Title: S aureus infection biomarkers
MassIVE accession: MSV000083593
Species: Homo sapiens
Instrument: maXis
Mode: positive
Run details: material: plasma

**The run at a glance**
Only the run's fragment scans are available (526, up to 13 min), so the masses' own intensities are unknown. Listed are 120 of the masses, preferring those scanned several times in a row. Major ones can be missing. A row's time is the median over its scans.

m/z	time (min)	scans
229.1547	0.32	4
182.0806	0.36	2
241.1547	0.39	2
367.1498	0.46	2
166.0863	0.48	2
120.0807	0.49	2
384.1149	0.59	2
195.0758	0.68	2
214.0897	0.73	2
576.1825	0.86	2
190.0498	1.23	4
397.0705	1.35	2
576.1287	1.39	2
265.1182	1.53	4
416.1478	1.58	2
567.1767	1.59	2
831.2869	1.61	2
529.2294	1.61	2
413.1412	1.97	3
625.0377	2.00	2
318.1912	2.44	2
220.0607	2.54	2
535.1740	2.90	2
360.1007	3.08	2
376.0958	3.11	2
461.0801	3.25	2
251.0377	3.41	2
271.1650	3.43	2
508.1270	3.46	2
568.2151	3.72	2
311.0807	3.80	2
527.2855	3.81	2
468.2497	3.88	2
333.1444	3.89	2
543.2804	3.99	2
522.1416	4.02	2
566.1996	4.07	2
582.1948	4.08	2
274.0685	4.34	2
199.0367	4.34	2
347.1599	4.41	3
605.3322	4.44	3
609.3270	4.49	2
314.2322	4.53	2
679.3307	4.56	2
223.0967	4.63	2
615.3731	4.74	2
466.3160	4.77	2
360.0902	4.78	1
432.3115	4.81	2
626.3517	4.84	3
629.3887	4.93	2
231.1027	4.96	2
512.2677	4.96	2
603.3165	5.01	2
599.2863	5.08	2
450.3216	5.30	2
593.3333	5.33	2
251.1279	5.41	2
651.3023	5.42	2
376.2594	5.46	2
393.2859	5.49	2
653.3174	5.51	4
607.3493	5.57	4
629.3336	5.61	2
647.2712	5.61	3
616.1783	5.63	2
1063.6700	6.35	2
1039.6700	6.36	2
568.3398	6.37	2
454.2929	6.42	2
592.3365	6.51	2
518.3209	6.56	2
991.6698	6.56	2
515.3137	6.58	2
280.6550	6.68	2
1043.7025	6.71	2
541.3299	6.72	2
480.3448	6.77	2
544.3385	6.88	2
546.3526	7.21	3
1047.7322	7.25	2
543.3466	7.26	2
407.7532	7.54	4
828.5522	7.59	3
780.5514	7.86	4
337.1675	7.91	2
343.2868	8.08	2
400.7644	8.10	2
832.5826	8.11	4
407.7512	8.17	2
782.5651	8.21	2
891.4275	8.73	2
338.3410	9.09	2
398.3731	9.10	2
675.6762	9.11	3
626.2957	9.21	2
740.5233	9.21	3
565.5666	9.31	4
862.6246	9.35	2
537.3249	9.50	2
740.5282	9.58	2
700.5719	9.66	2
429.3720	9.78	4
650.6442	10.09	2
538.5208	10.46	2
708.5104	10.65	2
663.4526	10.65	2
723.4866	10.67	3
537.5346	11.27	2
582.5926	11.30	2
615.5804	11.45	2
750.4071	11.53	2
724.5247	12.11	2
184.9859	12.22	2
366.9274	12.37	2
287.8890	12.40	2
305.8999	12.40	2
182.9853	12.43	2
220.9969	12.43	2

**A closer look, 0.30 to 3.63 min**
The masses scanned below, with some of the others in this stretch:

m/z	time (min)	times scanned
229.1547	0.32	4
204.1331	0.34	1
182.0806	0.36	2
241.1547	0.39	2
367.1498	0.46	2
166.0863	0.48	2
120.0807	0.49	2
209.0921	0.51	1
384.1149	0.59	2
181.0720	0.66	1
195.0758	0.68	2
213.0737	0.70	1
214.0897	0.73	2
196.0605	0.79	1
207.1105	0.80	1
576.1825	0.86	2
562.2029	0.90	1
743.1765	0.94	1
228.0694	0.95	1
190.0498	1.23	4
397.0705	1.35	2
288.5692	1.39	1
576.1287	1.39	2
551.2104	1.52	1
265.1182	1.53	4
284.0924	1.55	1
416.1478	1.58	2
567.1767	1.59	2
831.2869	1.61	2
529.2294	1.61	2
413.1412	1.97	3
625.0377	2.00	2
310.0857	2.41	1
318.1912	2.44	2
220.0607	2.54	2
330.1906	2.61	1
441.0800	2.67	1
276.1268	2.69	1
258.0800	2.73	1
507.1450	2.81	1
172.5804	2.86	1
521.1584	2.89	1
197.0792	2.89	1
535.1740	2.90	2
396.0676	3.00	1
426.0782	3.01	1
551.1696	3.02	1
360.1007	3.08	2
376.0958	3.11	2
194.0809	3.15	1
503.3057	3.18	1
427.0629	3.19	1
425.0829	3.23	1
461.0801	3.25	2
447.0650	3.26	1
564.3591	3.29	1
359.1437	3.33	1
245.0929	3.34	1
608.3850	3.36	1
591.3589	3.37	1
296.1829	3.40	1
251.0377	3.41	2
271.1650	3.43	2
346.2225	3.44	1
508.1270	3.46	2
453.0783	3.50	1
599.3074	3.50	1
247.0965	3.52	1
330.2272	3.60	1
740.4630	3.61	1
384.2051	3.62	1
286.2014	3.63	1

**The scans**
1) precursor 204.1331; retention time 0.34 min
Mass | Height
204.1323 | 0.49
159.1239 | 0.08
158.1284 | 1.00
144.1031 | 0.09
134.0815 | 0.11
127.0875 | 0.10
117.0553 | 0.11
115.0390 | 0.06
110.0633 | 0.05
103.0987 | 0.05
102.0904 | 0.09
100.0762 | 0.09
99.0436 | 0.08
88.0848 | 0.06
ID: Tentative composition C8H18N3O3+. This spectrum alone may not be enough to confirm it.
Annotated peaks:
  99.0436 C5H7O2+
  100.0762 C5H10NO+
  115.0390 C5H7O3+ (loss of C3H11N3)
  117.0553 C5H9O3+ (loss of C3H9N3)
  127.0875 C6H11N2O+ (loss of C2H7NO2)
  134.0815 C5H12NO3+ (loss of C3H6N2)
  158.1284 C7H16N3O+ (loss of CH2O2)
  204.1323 C8H18N3O3+ (precursor)

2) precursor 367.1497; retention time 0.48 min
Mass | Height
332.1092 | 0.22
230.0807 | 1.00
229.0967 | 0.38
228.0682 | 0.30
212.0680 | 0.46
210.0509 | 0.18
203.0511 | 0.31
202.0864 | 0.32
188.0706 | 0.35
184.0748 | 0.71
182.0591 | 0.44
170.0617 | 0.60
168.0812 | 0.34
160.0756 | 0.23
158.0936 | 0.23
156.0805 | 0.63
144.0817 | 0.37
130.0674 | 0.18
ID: Fragments with one fitting formula: 156.0805 C11H10N+.

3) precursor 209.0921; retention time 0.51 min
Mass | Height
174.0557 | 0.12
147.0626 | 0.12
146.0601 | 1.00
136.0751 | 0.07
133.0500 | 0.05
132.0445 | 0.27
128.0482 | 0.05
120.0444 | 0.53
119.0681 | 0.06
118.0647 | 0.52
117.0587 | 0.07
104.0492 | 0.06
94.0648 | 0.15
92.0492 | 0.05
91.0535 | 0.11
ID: Kynurenine, C10H12N2O3, [M+H]+, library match (level 2). SMILES Nc1ccccc1C(=O)CC(N)C(=O)O A positional isomer or stereoisomer could give the same spectrum.
Annotated peaks:
  91.0535 C7H7+
  92.0492 C6H6N+ from *c1ccccc1N
  94.0648 C6H8N+ from *c1ccccc1N
  104.0492 C7H6N+
  118.0647 C8H8N+ (loss of C2H5NO3)
  120.0444 C7H6NO+ from *C(=O)c1ccccc1N
  132.0445 C8H6NO+ (loss of C2H7NO2)
  136.0751 C8H10NO+ from *CC(=O)c1ccccc1N
  146.0601 C9H8NO+ (loss of CH5NO2)
  174.0557 C10H8NO2+ (loss of H2O + NH3)

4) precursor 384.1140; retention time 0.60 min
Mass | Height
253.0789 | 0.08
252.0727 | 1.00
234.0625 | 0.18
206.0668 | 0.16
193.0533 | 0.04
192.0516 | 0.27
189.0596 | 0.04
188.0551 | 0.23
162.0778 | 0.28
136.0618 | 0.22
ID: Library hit: S-N6-succinyladenosine; C14H17N5O8; [M+H]+; O=C(O)CC(Nc1ncnc2c1ncn2C1OC(CO)C(O)C1O)C(=O)O.
Annotated peaks:
  136.0618 C5H6N5+ protonated adenine
  162.0778 C7H8N5+
  188.0551 C7H10NO5+
  192.0516 C7H6N5O2+
  234.0625 C9H8N5O3+
  252.0727 C9H10N5O4+ from *n1cnc2c(NC(CC(=O)O)C(=O)O)ncnc21

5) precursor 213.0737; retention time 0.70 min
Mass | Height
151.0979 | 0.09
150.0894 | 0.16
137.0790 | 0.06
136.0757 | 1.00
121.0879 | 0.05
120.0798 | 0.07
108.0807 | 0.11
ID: Fragments with one fitting formula: 136.0757 C8H10NO+, 108.0807 C7H10N+. Often a marker: 136.0757 (tyrosine immonium); isomers are possible.

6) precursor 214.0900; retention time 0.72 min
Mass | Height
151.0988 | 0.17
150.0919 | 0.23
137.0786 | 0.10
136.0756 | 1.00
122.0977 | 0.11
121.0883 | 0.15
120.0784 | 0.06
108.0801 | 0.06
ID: C10H16NO2S+; most likely C10H15NO2S as [M+H]+. No structure assigned.
Candidates for C10H15NO2S [M+H]+, with the chance of each:
  4-methoxy-3,5-dimethyl-2-(methylsulfinylmethyl)pyridine, COc1c(C)cnc(CS(C)=O)c1C, p=0.36
  none of these, p=0.64
Annotated peaks:
  108.0801 C7H10N+
  121.0883 C8H11N+•
  136.0756 C8H10NO+ (loss of C2H6OS)
  150.0919 C9H12NO+ (loss of CH4OS)
  151.0988 C9H13NO+•

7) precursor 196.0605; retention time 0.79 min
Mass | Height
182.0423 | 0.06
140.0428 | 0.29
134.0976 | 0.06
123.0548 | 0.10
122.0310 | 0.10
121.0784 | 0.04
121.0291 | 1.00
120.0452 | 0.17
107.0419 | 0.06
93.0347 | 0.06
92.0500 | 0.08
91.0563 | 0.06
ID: C9H10NO4+; most likely C9H9NO4 as [M+H]+. No structure assigned.
Candidates for C9H9NO4 [M+H]+, with the chance of each:
  2-(methylcarbamoyloxy)benzoic acid, CNC(=O)Oc1ccccc1C(=O)O, p=0.10
  Salicyluric acid, O=C(O)CNC(=O)c1ccccc1O, p=0.04
  none of these, p=0.86
Annotated peaks:
  92.0500 C6H6N+
  120.0452 C7H6NO+ (loss of C2H4O3)
  121.0291 C7H5O2+ (loss of C2H5NO2)

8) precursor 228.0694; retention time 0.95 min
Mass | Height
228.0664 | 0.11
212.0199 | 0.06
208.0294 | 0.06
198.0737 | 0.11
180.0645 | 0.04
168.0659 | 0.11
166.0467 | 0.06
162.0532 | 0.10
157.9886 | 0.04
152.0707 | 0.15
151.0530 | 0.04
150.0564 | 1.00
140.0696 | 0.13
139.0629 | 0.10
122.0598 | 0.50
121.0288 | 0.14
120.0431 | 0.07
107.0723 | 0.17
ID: Fragments with one fitting formula: 168.0659 C8H10NO3+, 152.0707 C8H10NO2+.

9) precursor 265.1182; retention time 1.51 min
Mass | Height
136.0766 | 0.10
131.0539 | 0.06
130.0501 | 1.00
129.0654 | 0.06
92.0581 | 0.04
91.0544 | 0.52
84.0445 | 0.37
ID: C13H16N2O4, seen as [M+H]+. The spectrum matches Phenylacetylglutamine, NC(=O)CCC(NC(=O)Cc1ccccc1)C(=O)O (MSI level 2). No standard was run, so an isomer is possible.
Annotated peaks:
  84.0445 C4H6NO+
  91.0544 C7H7+ benzyl/tropylium
  129.0654 C5H9N2O2+
  130.0501 C5H8NO3+ from *C(CCC(N)=O)C(=O)O
  136.0766 C8H10NO+ from *NC(=O)Cc1ccccc1

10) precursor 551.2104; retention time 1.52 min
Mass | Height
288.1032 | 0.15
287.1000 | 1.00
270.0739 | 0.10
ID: Appears at about the same time as scan 9, and together they fit one molecule, C13H16N2O4, as [M+H]+ there and [2M+Na]+ here. The ion is then C26H32N4NaO8+.
Annotated peaks:
  270.0739 C13H13NNaO4+

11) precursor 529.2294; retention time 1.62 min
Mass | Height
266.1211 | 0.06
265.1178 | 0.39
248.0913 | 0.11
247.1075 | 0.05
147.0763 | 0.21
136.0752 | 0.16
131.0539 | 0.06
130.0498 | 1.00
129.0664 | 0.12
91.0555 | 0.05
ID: The ion is C26H33N4O8+.
Annotated peaks:
  129.0664 C5H9N2O2+
  130.0498 C5H8NO3+
  136.0752 C8H10NO+
  147.0763 C5H11N2O3+
  247.1075 C13H15N2O3+
  248.0913 C13H14NO4+
  265.1178 C13H17N2O4+

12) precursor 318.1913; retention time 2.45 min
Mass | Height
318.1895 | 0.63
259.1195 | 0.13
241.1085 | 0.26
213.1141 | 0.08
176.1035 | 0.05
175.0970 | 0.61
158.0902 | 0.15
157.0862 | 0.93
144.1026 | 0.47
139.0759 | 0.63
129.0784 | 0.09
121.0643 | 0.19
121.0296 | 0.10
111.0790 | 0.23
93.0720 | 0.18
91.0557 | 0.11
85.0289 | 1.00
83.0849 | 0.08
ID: CAR 8:1;O2, C15H27NO6, [M+H]+; acylcarnitine by its class-specific fragments.
Annotated peaks:
  83.0849 C6H11+
  85.0289 C4H5O2+
  121.0643 C8H9O+
  139.0759 C8H11O2+
  144.1026 C7H14NO2+
  157.0862 C8H13O3+
  175.0970 C8H15O4+
  241.1085 C12H17O5+
  318.1895 C15H28NO6+ (precursor)

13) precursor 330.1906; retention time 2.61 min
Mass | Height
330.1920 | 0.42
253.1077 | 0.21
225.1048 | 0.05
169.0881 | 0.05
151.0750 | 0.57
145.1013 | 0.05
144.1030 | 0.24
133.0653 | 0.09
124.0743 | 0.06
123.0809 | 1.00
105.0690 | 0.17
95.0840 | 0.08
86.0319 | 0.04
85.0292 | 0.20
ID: The ion is C16H28NO6+.
Annotated peaks:
  85.0292 C4H5O2+
  105.0690 C8H9+
  123.0809 C8H11O+
  133.0653 C9H9O+
  145.1013 C11H13+
  151.0750 C9H11O2+
  253.1077 C13H17O5+
  330.1920 C16H28NO6+ (precursor)

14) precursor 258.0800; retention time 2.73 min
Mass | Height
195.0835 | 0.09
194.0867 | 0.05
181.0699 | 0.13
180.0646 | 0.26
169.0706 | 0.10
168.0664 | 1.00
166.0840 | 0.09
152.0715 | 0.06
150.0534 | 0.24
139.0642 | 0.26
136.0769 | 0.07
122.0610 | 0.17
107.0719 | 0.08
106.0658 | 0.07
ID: Fragments with one fitting formula: 168.0664 C8H10NO3+, 106.0658 C7H8N+.

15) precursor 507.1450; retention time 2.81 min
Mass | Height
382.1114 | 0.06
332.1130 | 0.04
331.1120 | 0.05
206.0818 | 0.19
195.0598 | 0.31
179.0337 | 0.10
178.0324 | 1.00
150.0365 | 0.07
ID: Unassigned.

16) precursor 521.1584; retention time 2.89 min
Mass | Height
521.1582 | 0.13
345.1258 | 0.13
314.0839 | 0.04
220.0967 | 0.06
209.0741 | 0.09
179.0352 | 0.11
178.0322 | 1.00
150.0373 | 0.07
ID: C24H29N2O9S+; most likely C24H28N2O9S as [M+H]+. No structure assigned.
Candidates for C24H28N2O9S [M+H]+, with the chance of each:
  CNCCN1C(=O)C(OC2OC(C(=O)O)C(O)C(O)C2O)C(c2ccc(O)cc2)Sc2ccccc21 (in silico), p=0.20
  CNCCN1C(=O)C(O)C(c2ccc(OC3OC(C(=O)O)C(O)C(O)C3O)cc2)Sc2ccccc21 (in silico), p=0.04
  none of these, p=0.76
Annotated peaks:
  150.0373 C8H8NS+
  178.0322 C9H8NOS+
  209.0741 C10H13N2OS+
  220.0967 C12H14NO3+
  314.0839 C17H16NO3S+
  345.1258 C18H21N2O3S+
  521.1582 C24H29N2O9S+ (precursor)

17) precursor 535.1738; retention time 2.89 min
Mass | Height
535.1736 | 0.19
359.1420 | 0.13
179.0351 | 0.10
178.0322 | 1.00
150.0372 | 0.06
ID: C25H31N2O9S+; most likely C25H30N2O9S as [M+H]+. No structure assigned.
Candidates for C25H30N2O9S [M+H]+, with the chance of each:
  CN(C)CCN1C(=O)C(OC2OC(C(=O)O)C(O)C(O)C2O)C(c2ccc(O)cc2)Sc2ccccc21 (in silico), p=0.16
  none of these, p=0.84
Annotated peaks:
  150.0372 C8H8NS+
  178.0322 C9H8NOS+
  359.1420 C19H23N2O3S+
  535.1736 C25H31N2O9S+ (precursor)

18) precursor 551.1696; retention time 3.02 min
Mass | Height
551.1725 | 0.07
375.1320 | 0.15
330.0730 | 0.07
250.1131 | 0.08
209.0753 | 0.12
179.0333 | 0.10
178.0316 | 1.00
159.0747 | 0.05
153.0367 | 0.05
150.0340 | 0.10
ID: Ranked ion formulas (unconfirmed): C25H31N2O10S+ 0.19.

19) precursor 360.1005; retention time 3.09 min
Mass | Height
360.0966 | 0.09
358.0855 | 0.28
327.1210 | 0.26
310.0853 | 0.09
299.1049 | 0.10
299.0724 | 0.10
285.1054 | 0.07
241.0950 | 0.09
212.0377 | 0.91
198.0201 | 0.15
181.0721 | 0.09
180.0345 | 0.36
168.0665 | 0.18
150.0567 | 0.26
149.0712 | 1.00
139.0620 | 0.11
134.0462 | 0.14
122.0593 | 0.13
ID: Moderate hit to Omeprazole sulfide 5-carboxylic acid, COc1ccc2[nH]c(SCc3ncc(C(=O)O)c(OC)c3C)nc2c1; C17H17N3O4S as [M+H]+. The formula is firmer than the structure.
Annotated peaks:
  122.0593 C7H8NO+
  149.0712 C8H9N2O+
  180.0345 C8H8N2OS+•
  212.0377 C9H10NO3S+
  327.1210 C17H17N3O4+•

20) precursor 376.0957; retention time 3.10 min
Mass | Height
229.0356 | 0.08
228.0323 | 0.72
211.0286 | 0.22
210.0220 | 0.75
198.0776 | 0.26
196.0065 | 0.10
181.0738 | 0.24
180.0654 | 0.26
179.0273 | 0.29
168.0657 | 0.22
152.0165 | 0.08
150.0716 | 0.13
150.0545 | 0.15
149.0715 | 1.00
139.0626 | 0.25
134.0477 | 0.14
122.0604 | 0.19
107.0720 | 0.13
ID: Level 3: C17H17N3O5S | [M+H]+ | COc1ccc2[nH]c(S(=O)Cc3ncc(C(=O)O)c(OC)c3C)nc2c1 or isomer.
Annotated peaks:
  134.0477 C7H6N2O+•
  149.0715 C8H9N2O+
  150.0545 C8H8NO2+
  168.0657 C8H10NO3+
  179.0273 C8H7N2OS+
  180.0654 C9H10NO3+
  181.0738 C9H11NO3+•
  196.0065 C8H6NO3S+
  210.0220 C9H8NO3S+
  228.0323 C9H10NO4S+

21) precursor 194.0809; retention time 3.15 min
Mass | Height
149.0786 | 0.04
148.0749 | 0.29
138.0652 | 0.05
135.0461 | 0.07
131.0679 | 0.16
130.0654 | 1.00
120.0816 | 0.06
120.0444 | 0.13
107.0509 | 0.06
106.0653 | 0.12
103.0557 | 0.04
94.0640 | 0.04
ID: The ion is C10H12NO3+. Another ion of the same compound would help confirm this.
Annotated peaks:
  106.0653 C7H8N+ (loss of C3H4O3)
  120.0444 C7H6NO+ (loss of C3H6O2)
  120.0816 C8H10N+ (loss of C2H2O3)
  130.0654 C9H8N+ (loss of CH2O2 + H2O)
  148.0749 C9H10NO+ (loss of CH2O2)

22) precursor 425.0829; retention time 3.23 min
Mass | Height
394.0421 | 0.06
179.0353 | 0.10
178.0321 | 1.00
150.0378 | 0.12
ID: C18H21N2O6S2+; most likely C18H20N2O6S2 as [M+H]+. No structure assigned.
Candidates for C18H20N2O6S2 [M+H]+, with the chance of each:
  CNCCN1C(=O)C(OS(=O)(=O)O)C(c2ccc(O)cc2)Sc2ccccc21 (in silico), p=0.20
  CNCCN1C(=O)C(O)C(c2ccc(OS(=O)(=O)O)cc2)Sc2ccccc21 (in silico), p=0.03
  none of these, p=0.77
Annotated peaks:
  150.0378 C8H8NS+
  178.0321 C9H8NOS+
  394.0421 C17H16NO6S2+ (loss of CH5N)

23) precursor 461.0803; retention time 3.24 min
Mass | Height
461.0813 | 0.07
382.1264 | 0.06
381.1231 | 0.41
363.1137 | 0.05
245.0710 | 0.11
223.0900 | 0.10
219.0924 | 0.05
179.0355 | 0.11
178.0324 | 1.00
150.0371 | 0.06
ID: C19H22N2NaO6S2+; most likely C19H22N2O6S2 as [M+Na]+. No structure assigned. Another ion of the same compound would help confirm this.
Annotated peaks:
  150.0371 C8H8NS+
  223.0900 C11H15N2OS+
  363.1137 C19H20N2NaO2S+ (loss of H2O4S)
  381.1231 C19H22N2NaO3S+ (loss of SO3)
  461.0813 C19H22N2NaO6S2+ (precursor)

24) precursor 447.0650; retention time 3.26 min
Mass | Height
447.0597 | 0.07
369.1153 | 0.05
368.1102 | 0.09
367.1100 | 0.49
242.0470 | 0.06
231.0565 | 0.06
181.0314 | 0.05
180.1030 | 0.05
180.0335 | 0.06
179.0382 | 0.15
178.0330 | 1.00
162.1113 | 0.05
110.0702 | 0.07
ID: Elutes with scan 22, and the two masses fit one molecule, C18H20N2O6S2, as [M+H]+ there and [M+Na]+ here. That would make the ion C18H20N2NaO6S2+.
Annotated peaks:
  180.0335 C5H10NO4S+
  181.0314 C9H9O2S+
  242.0470 C8H13NNaO4S+
  367.1100 C18H20N2NaO3S+ (loss of SO3)
  368.1102 C18H19NNaO6+ (loss of HNS2)

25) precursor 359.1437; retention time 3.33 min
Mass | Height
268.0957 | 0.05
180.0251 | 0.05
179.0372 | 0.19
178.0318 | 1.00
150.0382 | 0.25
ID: C19H23N2O3S+; most likely C19H22N2O3S as [M+H]+. No structure assigned.
Candidates for C19H22N2O3S [M+H]+, with the chance of each:
  CNCCN1C(=O)C(O)C(c2ccc(OC)cc2)Sc2ccccc21, p=0.50
  Deacetyl-O-demethyldiltiazem, CN(C)CCN1C(=O)C(O)C(c2ccc(O)cc2)Sc2ccccc21, p=0.24
  none of these, p=0.26
Annotated peaks:
  150.0382 C8H8NS+
  178.0318 C9H8NOS+
  268.0957 C16H14NO3+ (loss of C3H9NS)

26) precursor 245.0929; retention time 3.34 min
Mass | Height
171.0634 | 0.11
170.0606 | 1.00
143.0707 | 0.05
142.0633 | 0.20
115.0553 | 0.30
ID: C13H13N2O3+; most likely C13H12N2O3 as [M+H]+. No structure assigned. Likely class: Carboxylic acids and derivatives.
Annotated peaks:
  115.0553 C9H7+
  170.0606 C11H8NO+ (loss of C2H5NO2)

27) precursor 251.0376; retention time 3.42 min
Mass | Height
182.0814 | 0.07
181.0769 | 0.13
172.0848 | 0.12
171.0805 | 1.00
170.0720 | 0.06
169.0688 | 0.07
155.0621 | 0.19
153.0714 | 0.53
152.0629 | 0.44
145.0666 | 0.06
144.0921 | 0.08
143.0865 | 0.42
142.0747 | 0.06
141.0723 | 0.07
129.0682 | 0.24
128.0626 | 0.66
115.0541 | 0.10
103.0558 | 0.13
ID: Neutral losses: SO3 to 171.0805. Fragments with one fitting formula: 115.0541 C9H7+.

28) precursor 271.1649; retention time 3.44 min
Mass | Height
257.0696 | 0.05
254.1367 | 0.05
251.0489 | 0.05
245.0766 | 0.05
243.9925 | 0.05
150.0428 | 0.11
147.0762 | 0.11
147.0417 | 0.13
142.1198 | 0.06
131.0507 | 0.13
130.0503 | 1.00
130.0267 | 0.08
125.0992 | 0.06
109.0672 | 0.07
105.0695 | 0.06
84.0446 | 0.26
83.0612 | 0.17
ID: Fragments with one fitting formula: 147.0762 C5H11N2O3+, 130.0503 C5H8NO3+, 105.0695 C8H9+, 84.0446 C4H6NO+, 83.0612 C4H7N2+. Often a marker: 84.0446 (glutamate or glutamine fragment); isomers are possible.

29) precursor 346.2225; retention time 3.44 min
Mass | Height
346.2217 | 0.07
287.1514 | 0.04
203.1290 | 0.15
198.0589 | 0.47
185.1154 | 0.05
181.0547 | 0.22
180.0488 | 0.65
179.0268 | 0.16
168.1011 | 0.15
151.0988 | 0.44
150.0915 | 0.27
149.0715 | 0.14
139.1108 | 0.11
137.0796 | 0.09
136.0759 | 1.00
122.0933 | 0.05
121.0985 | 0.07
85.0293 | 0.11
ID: Likely the lipid CAR 10:1;O2 (C17H31NO6, [M+H]+). This scan alone may not settle the call.
Annotated peaks:
  85.0293 C4H5O2+
  136.0759 C8H10NO+
  150.0915 C9H12NO+
  151.0988 C9H13NO+•
  168.1011 C9H14NO2+
  203.1290 C10H19O4+
  346.2217 C17H32NO6+ (precursor)

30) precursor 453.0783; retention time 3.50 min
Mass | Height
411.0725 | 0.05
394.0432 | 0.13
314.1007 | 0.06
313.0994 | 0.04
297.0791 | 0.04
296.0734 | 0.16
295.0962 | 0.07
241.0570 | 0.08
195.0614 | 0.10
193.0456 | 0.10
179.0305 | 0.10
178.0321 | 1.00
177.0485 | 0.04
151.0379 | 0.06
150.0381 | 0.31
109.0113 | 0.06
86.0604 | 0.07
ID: C19H21N2O7S2+; most likely C19H20N2O7S2 as [M+H]+. No structure assigned.
Candidates for C19H20N2O7S2 [M+H]+, with the chance of each:
  CC(=O)OC1C(=O)N(CCN)c2ccccc2SC1c1ccc(OS(=O)(=O)O)cc1 (in silico), p=0.20
  none of these, p=0.80
Annotated peaks:
  86.0604 C4H8NO+
  109.0113 C6H5S+
  150.0381 C8H8NS+
  177.0485 C9H9N2S+
  178.0321 C9H8NOS+
  296.0734 C17H14NO2S+
  313.0994 C17H17N2O2S+
  394.0432 C17H16NO6S2+ (loss of C2H5NO)

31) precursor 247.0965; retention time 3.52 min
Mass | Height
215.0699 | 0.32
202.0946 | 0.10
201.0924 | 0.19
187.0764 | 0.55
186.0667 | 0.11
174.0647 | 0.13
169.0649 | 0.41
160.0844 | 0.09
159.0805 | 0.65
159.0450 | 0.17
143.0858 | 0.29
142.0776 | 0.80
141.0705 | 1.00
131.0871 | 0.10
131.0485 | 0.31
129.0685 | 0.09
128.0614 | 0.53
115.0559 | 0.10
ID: C14H15O4+; most likely C14H14O4 as [M+H]+. No structure assigned.
Annotated peaks:
  128.0614 C10H8+•
  131.0485 C9H7O+
  141.0705 C11H9+
  142.0776 C11H10+•
  143.0858 C11H11+
  159.0450 C10H7O2+ (loss of C4H8O2)
  159.0805 C11H11O+ (loss of C3H4O3)
  169.0649 C12H9O+ (loss of C2H6O3)
  186.0667 C12H10O2+•
  187.0764 C12H11O2+ (loss of C2H4O2)
  215.0699 C13H11O3+ (loss of CH4O)

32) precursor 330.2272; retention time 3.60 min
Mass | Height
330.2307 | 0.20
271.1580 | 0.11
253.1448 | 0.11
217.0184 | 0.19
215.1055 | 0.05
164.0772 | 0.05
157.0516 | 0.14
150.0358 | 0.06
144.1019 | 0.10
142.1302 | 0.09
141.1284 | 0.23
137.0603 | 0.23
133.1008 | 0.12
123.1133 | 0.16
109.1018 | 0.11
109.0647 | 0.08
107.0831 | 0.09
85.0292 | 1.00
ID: CAR 10:1;O, C17H31NO5, [M+H]+; acylcarnitine by its class-specific fragments.
Annotated peaks:
  85.0292 C4H5O2+
  109.0647 C7H9O+
  109.1018 C8H13+
  133.1008 C10H13+
  137.0603 C8H9O2+
  141.1284 C9H17O+
  144.1019 C7H14NO2+
  253.1448 C14H21O4+
  330.2307 C17H32NO5+ (precursor)

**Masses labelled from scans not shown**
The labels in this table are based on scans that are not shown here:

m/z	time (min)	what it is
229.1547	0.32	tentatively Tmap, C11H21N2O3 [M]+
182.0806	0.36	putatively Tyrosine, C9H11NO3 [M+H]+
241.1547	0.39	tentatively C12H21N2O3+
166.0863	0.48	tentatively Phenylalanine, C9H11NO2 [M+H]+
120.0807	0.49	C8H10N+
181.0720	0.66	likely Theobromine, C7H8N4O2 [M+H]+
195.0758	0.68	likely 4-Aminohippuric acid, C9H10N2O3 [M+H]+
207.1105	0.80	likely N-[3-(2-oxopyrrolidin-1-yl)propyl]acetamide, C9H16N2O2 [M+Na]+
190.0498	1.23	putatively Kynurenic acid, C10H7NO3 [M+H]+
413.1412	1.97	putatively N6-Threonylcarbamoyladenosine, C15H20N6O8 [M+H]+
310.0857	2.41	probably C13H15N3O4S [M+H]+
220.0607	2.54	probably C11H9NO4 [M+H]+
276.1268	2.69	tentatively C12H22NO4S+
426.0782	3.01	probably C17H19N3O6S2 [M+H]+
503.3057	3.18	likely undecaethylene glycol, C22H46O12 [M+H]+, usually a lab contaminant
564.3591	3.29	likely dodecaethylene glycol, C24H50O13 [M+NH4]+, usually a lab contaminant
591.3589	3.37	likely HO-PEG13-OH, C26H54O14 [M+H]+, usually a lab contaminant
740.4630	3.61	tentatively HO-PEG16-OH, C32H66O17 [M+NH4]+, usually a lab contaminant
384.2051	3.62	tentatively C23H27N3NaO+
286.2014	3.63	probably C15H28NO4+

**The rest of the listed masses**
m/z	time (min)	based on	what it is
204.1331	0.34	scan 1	tentatively C8H18N3O3+
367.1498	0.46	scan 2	no label
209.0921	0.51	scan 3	putatively Kynurenine, C10H12N2O3 [M+H]+
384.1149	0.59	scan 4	putatively S-N6-succinyladenosine, C14H17N5O8 [M+H]+
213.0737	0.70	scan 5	no label
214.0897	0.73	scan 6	probably C10H15NO2S [M+H]+
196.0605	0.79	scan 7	probably C9H9NO4 [M+H]+
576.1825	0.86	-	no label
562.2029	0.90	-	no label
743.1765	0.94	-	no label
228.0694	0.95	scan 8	no label
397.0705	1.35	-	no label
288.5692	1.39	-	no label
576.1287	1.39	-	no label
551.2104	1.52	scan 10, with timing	probably [2M+Na]+ of the molecule that gives 265.1182 (putatively Phenylacetylglutamine)
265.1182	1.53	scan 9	putatively Phenylacetylglutamine, C13H16N2O4 [M+H]+
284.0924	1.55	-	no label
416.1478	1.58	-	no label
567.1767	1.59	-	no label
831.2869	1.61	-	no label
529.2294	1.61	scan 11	C26H33N4O8+
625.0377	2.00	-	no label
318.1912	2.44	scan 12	CAR 8:1;O2, C15H27NO6 [M+H]+
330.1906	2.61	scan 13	C16H28NO6+
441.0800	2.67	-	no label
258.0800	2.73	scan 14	no label
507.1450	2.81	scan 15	no label
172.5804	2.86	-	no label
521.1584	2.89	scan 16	probably C24H28N2O9S [M+H]+
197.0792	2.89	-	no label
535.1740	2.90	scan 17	probably C25H30N2O9S [M+H]+
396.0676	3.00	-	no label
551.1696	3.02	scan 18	no label
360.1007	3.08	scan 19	tentatively Omeprazole sulfide 5-carboxylic acid or an isomer, C17H17N3O4S [M+H]+
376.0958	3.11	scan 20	tentatively COc1ccc2[nH]c(S(=O)Cc3ncc(C(=O)O)c(OC)c3C)nc2c1 or an isomer, C17H17N3O5S [M+H]+
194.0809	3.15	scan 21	probably C10H12NO3+
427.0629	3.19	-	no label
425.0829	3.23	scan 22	probably C18H20N2O6S2 [M+H]+
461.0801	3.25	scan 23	probably C19H22N2O6S2 [M+Na]+
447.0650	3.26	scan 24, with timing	probably [M+Na]+ of the molecule that gives 425.0829 (C18H20N2O6S2)
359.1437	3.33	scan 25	probably C19H22N2O3S [M+H]+
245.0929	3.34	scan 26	probably C13H12N2O3 [M+H]+
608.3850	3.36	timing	probably [M+NH4]+ of the molecule that gives 591.3589 (likely HO-PEG13-OH), usually a lab contaminant
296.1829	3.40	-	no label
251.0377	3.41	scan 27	no label
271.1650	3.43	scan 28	no label
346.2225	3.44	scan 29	likely CAR 10:1;O2, C17H31NO6 [M+H]+
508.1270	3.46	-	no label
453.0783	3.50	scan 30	probably C19H20N2O7S2 [M+H]+
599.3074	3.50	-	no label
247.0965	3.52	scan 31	probably C14H14O4 [M+H]+
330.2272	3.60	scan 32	CAR 10:1;O, C17H31NO5 [M+H]+

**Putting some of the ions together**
- At 1.53 min, 2 masses probably come from one molecule, putatively Phenylacetylglutamine (C13H16N2O4): 265.1182 [M+H]+ and 551.2104 [2M+Na]+.
- At 3.23 min, 2 masses probably come from one molecule, C18H20N2O6S2: 425.0829 [M+H]+ and 447.0650 [M+Na]+.
- At 3.37 min, 2 masses probably come from one molecule, likely HO-PEG13-OH (C26H54O14), usually a lab contaminant: 591.3589 [M+H]+ and 608.3850 [M+NH4]+.